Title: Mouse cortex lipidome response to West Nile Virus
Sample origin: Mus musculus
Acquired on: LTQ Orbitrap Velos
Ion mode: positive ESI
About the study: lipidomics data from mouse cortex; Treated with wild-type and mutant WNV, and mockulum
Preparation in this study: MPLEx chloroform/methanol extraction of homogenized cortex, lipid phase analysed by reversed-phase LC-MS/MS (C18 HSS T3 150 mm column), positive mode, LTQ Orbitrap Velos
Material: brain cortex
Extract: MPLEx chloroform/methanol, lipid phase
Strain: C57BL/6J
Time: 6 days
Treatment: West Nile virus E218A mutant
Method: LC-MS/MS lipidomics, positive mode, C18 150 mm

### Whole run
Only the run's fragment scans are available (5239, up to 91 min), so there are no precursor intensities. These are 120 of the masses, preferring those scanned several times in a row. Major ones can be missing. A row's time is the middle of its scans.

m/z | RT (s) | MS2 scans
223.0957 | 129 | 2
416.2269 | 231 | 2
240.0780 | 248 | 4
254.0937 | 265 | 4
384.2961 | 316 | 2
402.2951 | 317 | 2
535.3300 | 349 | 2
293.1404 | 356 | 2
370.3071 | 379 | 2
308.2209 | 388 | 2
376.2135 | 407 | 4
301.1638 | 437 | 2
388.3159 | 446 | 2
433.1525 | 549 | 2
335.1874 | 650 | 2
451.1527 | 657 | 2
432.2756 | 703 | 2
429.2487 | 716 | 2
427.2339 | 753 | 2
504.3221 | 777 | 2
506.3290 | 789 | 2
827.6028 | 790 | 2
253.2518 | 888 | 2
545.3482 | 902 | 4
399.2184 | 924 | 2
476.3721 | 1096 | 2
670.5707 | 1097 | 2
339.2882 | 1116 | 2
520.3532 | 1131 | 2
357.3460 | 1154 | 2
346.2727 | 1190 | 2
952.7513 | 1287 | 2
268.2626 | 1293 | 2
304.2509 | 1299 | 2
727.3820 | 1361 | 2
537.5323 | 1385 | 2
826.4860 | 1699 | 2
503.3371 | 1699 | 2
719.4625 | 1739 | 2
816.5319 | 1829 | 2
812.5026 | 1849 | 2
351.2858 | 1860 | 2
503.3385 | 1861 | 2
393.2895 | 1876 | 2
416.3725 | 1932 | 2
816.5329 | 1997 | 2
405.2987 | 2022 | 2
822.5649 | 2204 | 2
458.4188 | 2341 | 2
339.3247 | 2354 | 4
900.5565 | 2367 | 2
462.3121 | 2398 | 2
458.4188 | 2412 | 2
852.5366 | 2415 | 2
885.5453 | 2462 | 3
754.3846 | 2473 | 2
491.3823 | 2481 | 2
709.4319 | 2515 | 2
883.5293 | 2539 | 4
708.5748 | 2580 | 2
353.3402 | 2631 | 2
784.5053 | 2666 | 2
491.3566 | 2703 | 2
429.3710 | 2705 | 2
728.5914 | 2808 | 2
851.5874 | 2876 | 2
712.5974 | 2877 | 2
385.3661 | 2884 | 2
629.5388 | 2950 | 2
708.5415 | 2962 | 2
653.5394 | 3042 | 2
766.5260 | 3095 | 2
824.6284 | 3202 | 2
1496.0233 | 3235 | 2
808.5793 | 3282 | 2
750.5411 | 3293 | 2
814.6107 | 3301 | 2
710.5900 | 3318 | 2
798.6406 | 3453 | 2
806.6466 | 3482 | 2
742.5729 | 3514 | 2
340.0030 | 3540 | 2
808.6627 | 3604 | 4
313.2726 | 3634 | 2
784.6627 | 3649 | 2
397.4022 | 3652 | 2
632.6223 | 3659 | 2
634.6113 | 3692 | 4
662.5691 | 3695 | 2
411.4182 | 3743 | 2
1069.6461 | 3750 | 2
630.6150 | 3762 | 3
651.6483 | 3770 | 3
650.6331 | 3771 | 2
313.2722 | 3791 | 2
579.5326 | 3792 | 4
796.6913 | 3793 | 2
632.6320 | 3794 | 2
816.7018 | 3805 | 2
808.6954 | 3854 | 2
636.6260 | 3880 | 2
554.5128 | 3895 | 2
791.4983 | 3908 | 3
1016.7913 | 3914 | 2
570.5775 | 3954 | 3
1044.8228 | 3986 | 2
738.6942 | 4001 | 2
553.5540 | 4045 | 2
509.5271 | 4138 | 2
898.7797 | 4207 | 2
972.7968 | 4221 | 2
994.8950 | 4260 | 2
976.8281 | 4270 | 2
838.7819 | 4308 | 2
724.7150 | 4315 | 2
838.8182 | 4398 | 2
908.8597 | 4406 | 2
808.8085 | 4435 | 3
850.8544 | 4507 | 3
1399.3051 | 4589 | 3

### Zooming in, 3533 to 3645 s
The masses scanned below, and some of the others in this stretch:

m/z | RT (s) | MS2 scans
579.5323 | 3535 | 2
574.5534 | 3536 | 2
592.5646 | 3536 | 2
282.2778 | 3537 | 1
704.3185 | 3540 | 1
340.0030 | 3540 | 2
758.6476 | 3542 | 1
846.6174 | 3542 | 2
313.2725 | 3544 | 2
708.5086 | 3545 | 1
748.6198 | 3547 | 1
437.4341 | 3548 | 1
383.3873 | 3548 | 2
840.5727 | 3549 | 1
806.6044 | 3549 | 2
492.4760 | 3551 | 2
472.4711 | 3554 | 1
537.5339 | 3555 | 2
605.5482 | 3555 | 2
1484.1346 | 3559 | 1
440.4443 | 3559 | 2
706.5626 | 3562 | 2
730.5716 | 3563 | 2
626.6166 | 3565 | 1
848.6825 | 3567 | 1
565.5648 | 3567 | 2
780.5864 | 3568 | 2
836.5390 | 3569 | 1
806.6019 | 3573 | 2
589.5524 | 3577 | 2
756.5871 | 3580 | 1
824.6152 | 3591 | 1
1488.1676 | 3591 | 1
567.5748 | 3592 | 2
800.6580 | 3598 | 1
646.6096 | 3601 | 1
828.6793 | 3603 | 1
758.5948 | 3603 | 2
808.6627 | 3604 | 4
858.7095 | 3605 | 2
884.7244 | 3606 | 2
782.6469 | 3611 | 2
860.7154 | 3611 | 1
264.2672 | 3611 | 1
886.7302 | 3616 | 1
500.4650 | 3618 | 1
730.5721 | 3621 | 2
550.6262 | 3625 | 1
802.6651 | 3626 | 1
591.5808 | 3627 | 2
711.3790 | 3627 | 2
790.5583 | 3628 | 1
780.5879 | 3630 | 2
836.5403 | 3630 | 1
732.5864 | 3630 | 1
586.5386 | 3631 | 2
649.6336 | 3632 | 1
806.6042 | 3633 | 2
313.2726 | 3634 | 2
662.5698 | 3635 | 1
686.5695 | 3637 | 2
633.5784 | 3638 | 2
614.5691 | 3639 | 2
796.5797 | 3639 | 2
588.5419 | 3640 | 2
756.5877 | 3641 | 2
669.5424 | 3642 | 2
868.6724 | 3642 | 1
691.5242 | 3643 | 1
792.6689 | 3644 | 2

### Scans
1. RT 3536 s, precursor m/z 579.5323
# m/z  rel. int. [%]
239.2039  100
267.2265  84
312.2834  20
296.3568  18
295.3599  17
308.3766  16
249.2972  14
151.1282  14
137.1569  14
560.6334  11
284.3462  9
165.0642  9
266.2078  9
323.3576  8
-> The ion is C37H71O4+. A better scan would help confirm this.

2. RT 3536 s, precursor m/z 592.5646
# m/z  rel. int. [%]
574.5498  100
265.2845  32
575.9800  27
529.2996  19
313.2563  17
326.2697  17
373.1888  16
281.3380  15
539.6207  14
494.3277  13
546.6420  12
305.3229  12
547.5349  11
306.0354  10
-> Ion formula probably C38H74NO3+.

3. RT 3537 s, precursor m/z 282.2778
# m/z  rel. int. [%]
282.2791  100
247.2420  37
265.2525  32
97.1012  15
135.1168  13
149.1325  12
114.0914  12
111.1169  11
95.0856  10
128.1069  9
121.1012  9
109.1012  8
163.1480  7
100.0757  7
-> Tentatively the lipid FA 18:1 amide (C18H35NO, [M+H]+).
Peak formulas, by exact mass:
  m/z 95.0856 C7H11+ (loss of C11H25NO)
  m/z 97.1012 C7H13+ (loss of C11H23NO)
  m/z 100.0757 C5H10NO+ (loss of C13H26)
  m/z 109.1012 C8H13+ (loss of C10H23NO)
  m/z 111.1169 C8H15+ (loss of C10H21NO)
  m/z 114.0914 C6H12NO+ (loss of C12H24)
  m/z 121.1012 C9H13+
  m/z 128.1069 C7H14NO+ (loss of C11H22)
  m/z 135.1168 C10H15+
  m/z 149.1325 C11H17+
  m/z 247.2420 C18H31+ (loss of H2O + NH3)
  m/z 265.2525 C18H33O+ (loss of NH3)
  m/z 282.2791 C18H36NO+ (precursor)

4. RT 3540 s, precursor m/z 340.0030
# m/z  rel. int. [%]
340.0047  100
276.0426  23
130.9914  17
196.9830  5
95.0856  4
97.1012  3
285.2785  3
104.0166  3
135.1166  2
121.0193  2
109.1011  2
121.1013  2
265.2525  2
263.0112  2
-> Small ions: 135.1166 C10H15+, 121.1013 C9H13+, 109.1011 C8H13+, 97.1012 C7H13+, 95.0856 C7H11+. Formula: undetermined. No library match.

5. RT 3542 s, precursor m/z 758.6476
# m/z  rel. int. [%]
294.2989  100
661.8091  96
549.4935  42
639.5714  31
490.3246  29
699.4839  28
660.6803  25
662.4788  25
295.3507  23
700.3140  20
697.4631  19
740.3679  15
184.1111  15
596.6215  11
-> The ion is C44H88NO8+. A better scan would help confirm this.

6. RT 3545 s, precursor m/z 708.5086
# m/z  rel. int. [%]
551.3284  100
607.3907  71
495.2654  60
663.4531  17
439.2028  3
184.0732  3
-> Mass differences fit C2H7N to 663.4531. Candidate ion formulas, none certain: C44H71NO4P+, score 0.12. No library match.

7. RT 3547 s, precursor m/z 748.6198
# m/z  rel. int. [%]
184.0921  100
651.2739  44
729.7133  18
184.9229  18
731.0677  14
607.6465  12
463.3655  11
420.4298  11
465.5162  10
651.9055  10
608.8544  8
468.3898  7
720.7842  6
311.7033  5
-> Ion formula probably C42H87NO7P+. This ion alone may not settle the call. Some main peaks are unassigned, so the spectrum may be mixed.

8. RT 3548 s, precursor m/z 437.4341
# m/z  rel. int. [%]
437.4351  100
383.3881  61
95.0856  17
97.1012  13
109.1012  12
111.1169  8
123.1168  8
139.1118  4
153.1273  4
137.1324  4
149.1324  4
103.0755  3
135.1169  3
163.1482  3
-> Ion formula probably C29H57O2+. This ion alone may not settle the call.
Peak formulas, by exact mass:
  m/z 95.0856 C7H11+
  m/z 97.1012 C7H13+
  m/z 103.0755 C5H11O2+
  m/z 109.1012 C8H13+
  m/z 111.1169 C8H15+
  m/z 123.1168 C9H15+
  m/z 135.1169 C10H15+
  m/z 137.1324 C10H17+
  m/z 139.1118 C9H15O+
  m/z 149.1324 C11H17+
  m/z 153.1273 C10H17O+
  m/z 163.1482 C12H19+
  m/z 383.3881 C25H51O2+ (loss of C4H6)
  m/z 437.4351 C29H57O2+ (precursor)

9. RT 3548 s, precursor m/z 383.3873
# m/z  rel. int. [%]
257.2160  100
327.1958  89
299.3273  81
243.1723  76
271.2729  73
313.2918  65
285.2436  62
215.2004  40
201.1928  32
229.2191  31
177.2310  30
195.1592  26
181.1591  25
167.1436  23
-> Ion formula probably C25H51O2+. A better scan would help confirm this. Some main peaks are unassigned, so the spectrum may be mixed.

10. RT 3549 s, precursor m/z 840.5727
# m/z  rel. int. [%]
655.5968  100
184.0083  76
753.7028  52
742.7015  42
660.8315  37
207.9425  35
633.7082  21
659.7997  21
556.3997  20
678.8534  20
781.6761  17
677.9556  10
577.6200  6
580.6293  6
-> Ion formula probably C46H83NO10P+.

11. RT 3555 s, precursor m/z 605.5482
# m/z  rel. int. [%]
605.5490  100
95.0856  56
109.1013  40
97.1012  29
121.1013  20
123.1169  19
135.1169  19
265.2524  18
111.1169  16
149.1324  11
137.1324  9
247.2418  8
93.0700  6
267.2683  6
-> Likely formula C39H74O5 ([M+H-H2O]+, ion C39H73O4+). Class: Glycerolipids.
Peak formulas, by exact mass:
  m/z 93.0700 C7H9+
  m/z 95.0856 C7H11+
  m/z 97.1012 C7H13+
  m/z 109.1013 C8H13+
  m/z 111.1169 C8H15+
  m/z 121.1013 C9H13+
  m/z 123.1169 C9H15+
  m/z 135.1169 C10H15+
  m/z 137.1324 C10H17+
  m/z 149.1324 C11H17+
  m/z 247.2418 C18H31+
  m/z 265.2524 C18H33O+
  m/z 267.2683 C18H35O+
  m/z 605.5490 C39H73O4+ (precursor)

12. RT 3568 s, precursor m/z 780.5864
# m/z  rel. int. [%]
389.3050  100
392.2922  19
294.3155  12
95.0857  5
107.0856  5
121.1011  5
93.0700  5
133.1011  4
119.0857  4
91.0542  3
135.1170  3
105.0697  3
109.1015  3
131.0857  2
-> The ion is C45H83NO7P+.
Peak formulas, by exact mass:
  m/z 93.0700 C7H9+
  m/z 95.0857 C7H11+
  m/z 107.0856 C8H11+
  m/z 121.1011 C9H13+
  m/z 294.3155 C20H40N+
  m/z 389.3050 C25H41O3+
  m/z 392.2922 C20H43NO4P+

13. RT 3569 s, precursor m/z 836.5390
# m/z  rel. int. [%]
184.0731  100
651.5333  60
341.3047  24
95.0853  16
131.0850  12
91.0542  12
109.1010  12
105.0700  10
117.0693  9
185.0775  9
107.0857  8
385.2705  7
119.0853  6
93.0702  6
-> phosphatidylserine; PS 40:6; C46H78NO10P; [M+H]+.
Peak formulas, by exact mass:
  m/z 91.0542 C7H7+
  m/z 93.0702 C7H9+
  m/z 95.0853 C7H11+
  m/z 105.0700 C8H9+
  m/z 107.0857 C8H11+
  m/z 109.1010 C8H13+
  m/z 117.0693 C9H9+
  m/z 119.0853 C9H11+
  m/z 131.0850 C10H11+
  m/z 341.3047 C21H41O3+
  m/z 385.2705 C18H42O6P+

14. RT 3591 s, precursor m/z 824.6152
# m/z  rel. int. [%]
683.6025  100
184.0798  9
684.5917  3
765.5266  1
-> Ion formula probably C47H87NO8P+.

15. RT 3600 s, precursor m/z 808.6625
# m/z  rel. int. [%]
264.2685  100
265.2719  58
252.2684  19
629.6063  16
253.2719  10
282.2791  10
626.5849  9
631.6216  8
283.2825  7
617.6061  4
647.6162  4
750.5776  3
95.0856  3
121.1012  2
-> HexCer 18:1;O2/24:2, C48H89NO8, [M+H]+; hexosylceramide by its class-specific fragments. Double-bond positions are not determined.
Peak formulas, by exact mass:
  m/z 252.2684 C17H34N+
  m/z 264.2685 C18H34N+
  m/z 282.2791 C18H36NO+
  m/z 626.5849 C42H76NO2+ (loss of C6H14O6)
  m/z 629.6063 C39H81O5+ (loss of C9H9NO3)

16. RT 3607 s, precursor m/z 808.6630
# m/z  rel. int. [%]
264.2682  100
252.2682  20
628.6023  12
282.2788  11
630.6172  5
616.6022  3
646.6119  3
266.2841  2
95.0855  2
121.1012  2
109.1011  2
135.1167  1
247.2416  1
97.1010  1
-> hexosylceramide; HexCer 18:1;O2/24:2; C48H89NO8; [M+H]+.
Peak formulas, by exact mass:
  m/z 252.2682 C17H34N+
  m/z 264.2682 C18H34N+
  m/z 282.2788 C18H36NO+
  m/z 628.6023 C42H78NO2+ (loss of C6H12O6)
  m/z 630.6172 C42H80NO2+ (loss of C6H10O6)

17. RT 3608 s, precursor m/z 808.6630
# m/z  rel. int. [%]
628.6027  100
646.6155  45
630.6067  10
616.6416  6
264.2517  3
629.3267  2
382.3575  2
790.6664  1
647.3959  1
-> Likely formula C48H91NO9 ([M+H-H2O]+, ion C48H90NO8+).
Peak formulas, by exact mass:
  m/z 616.6416 C42H82NO+ (loss of C6H8O7)
  m/z 628.6027 C42H78NO2+ (loss of C6H12O6)
  m/z 646.6155 C42H80NO3+ (loss of C6H10O5)

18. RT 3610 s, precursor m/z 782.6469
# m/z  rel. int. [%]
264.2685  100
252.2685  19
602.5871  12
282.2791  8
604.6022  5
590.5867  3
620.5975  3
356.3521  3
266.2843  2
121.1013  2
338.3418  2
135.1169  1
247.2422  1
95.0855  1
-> Level 3: HexCer 18:1;O2/22:1 | C46H87NO8 | [M+H]+. Double-bond positions are not determined.
Peak formulas, by exact mass:
  m/z 252.2685 C17H34N+
  m/z 264.2685 C18H34N+
  m/z 282.2791 C18H36NO+
  m/z 602.5871 C40H76NO2+ (loss of C6H12O6)
  m/z 604.6022 C40H78NO2+ (loss of C6H10O6)

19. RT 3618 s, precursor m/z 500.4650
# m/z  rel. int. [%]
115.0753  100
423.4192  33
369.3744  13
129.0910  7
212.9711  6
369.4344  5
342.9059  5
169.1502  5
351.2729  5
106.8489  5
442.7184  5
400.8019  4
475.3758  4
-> The ion is C30H62NO4+.
Peak formulas, by exact mass:
  m/z 115.0753 C6H11O2+
  m/z 129.0910 C7H13O2+
  m/z 423.4192 C28H55O2+ (loss of C2H7NO2)

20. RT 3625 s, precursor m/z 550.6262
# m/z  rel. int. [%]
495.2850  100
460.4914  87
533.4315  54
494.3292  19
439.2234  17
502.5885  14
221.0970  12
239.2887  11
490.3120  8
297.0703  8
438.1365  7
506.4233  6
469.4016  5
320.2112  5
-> Ion formula probably C38H80N+.

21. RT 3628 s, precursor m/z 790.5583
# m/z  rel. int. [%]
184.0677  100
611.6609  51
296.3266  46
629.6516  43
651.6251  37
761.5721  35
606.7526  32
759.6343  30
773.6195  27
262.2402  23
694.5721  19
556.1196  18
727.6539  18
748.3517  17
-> Ion formula probably C42H81NO10P+. Some main peaks are unassigned, so the spectrum may be mixed.

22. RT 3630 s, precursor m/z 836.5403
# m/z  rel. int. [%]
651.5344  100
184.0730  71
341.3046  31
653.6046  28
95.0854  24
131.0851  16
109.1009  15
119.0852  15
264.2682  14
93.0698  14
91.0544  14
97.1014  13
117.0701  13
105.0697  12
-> phosphatidylserine; PS 40:6; C46H78NO10P; [M+H]+.
Peak formulas, by exact mass:
  m/z 91.0544 C7H7+
  m/z 93.0698 C7H9+
  m/z 95.0854 C7H11+
  m/z 97.1014 C7H13+
  m/z 105.0697 C8H9+
  m/z 109.1009 C8H13+
  m/z 117.0701 C9H9+
  m/z 119.0852 C9H11+
  m/z 131.0851 C10H11+
  m/z 264.2682 C18H34N+
  m/z 341.3046 C21H41O3+

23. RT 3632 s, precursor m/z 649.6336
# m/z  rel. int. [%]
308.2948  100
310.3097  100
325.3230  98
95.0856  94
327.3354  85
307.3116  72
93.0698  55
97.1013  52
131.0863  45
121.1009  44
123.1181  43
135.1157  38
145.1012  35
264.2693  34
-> Possibly a dimer of the ion at 325.3230. Small ions: 145.1012 C11H13+, 121.1009 C9H13+, 97.1013 C7H13+, 95.0856 C7H11+, 93.0698 C7H9+. Formula: undetermined. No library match.

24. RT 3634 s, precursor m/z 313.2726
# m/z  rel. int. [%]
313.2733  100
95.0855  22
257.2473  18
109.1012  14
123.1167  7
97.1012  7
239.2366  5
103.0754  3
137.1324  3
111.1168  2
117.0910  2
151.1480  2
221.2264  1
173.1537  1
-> The ion is C19H37O3+. Class: Glycerolipids.
Peak formulas, by exact mass:
  m/z 95.0855 C7H11+
  m/z 97.1012 C7H13+
  m/z 103.0754 C5H11O2+
  m/z 109.1012 C8H13+
  m/z 111.1168 C8H15+
  m/z 117.0910 C6H13O2+ (loss of C13H24O)
  m/z 123.1167 C9H15+ (loss of C10H22O3)
  m/z 137.1324 C10H17+ (loss of C9H20O3)
  m/z 151.1480 C11H19+ (loss of C8H18O3)
  m/z 173.1537 C10H21O2+ (loss of C9H16O)
  m/z 221.2264 C16H29+ (loss of C3H8O3)
  m/z 239.2366 C16H31O+ (loss of C3H6O2)
  m/z 257.2473 C16H33O2+ (loss of C3H4O)
  m/z 313.2733 C19H37O3+ (precursor)

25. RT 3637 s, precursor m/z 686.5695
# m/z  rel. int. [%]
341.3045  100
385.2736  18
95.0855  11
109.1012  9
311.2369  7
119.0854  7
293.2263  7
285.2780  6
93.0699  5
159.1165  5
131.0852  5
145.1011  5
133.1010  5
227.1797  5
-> C43H72O5, seen as [M+NH4]+: DG 18:0_22:6. Double-bond positions are not determined.
Peak formulas, by exact mass:
  m/z 93.0699 C7H9+
  m/z 95.0855 C7H11+
  m/z 109.1012 C8H13+
  m/z 119.0854 C9H11+
  m/z 131.0852 C10H11+
  m/z 133.1010 C10H13+
  m/z 145.1011 C11H13+
  m/z 159.1165 C12H15+
  m/z 227.1797 C17H23+
  m/z 285.2780 C18H37O2+
  m/z 293.2263 C22H29+
  m/z 311.2369 C22H31O+
  m/z 341.3045 C21H41O3+
  m/z 385.2736 C25H37O3+

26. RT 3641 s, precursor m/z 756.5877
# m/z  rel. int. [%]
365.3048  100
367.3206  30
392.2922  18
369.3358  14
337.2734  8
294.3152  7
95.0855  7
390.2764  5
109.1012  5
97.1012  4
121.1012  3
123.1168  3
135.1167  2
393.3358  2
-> Likely formula C43H82NO7P ([M+H]+, ion C43H83NO7P+).
Peak formulas, by exact mass:
  m/z 95.0855 C7H11+
  m/z 109.1012 C8H13+
  m/z 294.3152 C20H40N+
  m/z 337.2734 C21H37O3+
  m/z 365.3048 C23H41O3+
  m/z 367.3206 C23H43O3+
  m/z 369.3358 C23H45O3+
  m/z 390.2764 C20H41NO4P+
  m/z 392.2922 C20H43NO4P+

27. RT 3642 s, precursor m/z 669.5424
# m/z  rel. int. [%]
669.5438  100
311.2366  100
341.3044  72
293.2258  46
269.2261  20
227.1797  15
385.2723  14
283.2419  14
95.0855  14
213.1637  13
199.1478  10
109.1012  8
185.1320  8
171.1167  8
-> Appears at about the same time as scan 25, and together they fit one molecule, C43H72O5, as [M+NH4]+ there and [M+H]+ here. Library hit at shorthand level: DG 18:0_22:6 | C43H72O5 | [M+H]+.
Peak formulas, by exact mass:
  m/z 95.0855 C7H11+
  m/z 109.1012 C8H13+
  m/z 171.1167 C13H15+
  m/z 185.1320 C14H17+
  m/z 199.1478 C15H19+
  m/z 213.1637 C16H21+
  m/z 227.1797 C17H23+
  m/z 269.2261 C20H29+
  m/z 283.2419 C21H31+
  m/z 293.2258 C22H29+
  m/z 311.2366 C22H31O+
  m/z 341.3044 C21H41O3+
  m/z 385.2723 C25H37O3+
  m/z 669.5438 C43H73O5+ (precursor)

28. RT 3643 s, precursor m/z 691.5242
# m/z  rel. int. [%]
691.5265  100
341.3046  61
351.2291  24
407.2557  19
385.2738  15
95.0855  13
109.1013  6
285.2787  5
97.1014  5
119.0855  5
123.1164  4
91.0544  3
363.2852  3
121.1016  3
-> Ion formula probably C43H72NaO5+.
Peak formulas, by exact mass:
  m/z 91.0544 C7H7+
  m/z 95.0855 C7H11+
  m/z 97.1014 C7H13+
  m/z 109.1013 C8H13+
  m/z 119.0855 C9H11+
  m/z 121.1016 C9H13+
  m/z 123.1164 C9H15+
  m/z 285.2787 C18H37O2+
  m/z 341.3046 C21H41O3+
  m/z 351.2291 C22H32NaO2+
  m/z 363.2852 C21H40NaO3+
  m/z 385.2738 C25H37O3+
  m/z 407.2557 C25H36NaO3+
  m/z 691.5265 C43H72NaO5+ (precursor)

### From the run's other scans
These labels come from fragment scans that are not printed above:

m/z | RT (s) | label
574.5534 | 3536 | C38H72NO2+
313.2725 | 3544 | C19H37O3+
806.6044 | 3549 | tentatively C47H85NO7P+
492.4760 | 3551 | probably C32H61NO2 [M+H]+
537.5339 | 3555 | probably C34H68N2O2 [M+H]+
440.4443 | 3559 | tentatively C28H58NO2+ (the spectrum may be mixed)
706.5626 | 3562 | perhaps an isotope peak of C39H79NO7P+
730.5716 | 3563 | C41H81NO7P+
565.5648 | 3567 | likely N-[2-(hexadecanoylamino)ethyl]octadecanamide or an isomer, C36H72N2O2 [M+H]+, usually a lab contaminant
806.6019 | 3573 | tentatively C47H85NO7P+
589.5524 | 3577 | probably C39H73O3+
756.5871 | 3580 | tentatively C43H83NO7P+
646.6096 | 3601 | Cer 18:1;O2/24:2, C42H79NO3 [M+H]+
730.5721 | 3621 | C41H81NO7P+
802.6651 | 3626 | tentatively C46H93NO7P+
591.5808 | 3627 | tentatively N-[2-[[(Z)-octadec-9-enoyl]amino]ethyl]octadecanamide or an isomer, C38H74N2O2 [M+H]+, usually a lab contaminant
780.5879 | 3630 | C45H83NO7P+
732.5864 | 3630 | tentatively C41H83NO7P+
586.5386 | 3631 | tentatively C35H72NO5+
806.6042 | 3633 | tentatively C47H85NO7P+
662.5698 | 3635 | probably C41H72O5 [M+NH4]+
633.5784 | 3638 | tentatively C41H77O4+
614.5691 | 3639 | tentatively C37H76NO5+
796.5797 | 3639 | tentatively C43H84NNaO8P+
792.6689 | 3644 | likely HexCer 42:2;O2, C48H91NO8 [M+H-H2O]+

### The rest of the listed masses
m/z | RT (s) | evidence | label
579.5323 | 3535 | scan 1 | probably C37H71O4+
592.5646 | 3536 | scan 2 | tentatively C38H74NO3+
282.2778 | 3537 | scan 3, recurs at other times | tentatively FA 18:1 amide, C18H35NO [M+H]+, usually a lab contaminant (perhaps background, or a peak's tail)
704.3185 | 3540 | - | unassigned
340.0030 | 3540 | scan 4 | unassigned
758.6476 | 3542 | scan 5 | probably C44H88NO8+
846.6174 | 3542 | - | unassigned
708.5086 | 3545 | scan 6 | unassigned
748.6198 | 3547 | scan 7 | tentatively C42H87NO7P+ (the spectrum may be mixed)
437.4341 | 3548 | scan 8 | tentatively C29H57O2+
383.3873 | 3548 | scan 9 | tentatively C25H51O2+ (the spectrum may be mixed)
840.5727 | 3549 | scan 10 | tentatively C46H83NO10P+
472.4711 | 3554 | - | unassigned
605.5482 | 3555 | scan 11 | probably C39H74O5 [M+H-H2O]+
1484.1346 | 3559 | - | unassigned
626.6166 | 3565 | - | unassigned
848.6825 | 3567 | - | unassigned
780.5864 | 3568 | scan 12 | C45H83NO7P+
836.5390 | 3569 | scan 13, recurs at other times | PS 40:6, C46H78NO10P [M+H]+ (perhaps background, or a peak's tail)
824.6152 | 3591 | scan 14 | tentatively C47H87NO8P+
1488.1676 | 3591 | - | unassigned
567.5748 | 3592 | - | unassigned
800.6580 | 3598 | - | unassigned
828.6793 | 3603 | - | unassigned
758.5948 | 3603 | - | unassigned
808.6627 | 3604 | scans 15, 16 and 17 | HexCer 18:1;O2/24:2, C48H89NO8 [M+H]+
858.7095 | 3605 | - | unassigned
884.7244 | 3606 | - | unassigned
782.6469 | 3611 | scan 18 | HexCer 18:1;O2/22:1, C46H87NO8 [M+H]+
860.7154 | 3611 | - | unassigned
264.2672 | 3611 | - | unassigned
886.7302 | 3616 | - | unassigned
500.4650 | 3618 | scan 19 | C30H62NO4+
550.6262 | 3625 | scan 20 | tentatively C38H80N+
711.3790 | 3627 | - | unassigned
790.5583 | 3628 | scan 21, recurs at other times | tentatively C42H81NO10P+ (the spectrum may be mixed) (perhaps background, or a peak's tail)
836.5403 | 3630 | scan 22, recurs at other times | PS 40:6, C46H78NO10P [M+H]+ (perhaps background, or a peak's tail)
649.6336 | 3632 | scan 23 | unassigned
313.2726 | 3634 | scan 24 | C19H37O3+
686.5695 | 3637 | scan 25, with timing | probably [M+NH4]+ of the molecule that gives 669.5424 (putatively DG 18:0_22:6)
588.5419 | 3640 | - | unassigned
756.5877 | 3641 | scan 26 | probably C43H82NO7P [M+H]+
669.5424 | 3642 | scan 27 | putatively DG 18:0_22:6, C43H72O5 [M+H]+
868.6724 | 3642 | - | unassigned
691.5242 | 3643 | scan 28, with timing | probably [M+Na]+ of the molecule that gives 669.5424 (putatively DG 18:0_22:6)

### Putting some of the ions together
- At 3642 s, 3 masses probably come from one molecule, putatively DG 18:0_22:6 (C43H72O5): 669.5424 [M+H]+, 691.5242 [M+Na]+ and 686.5695 [M+NH4]+.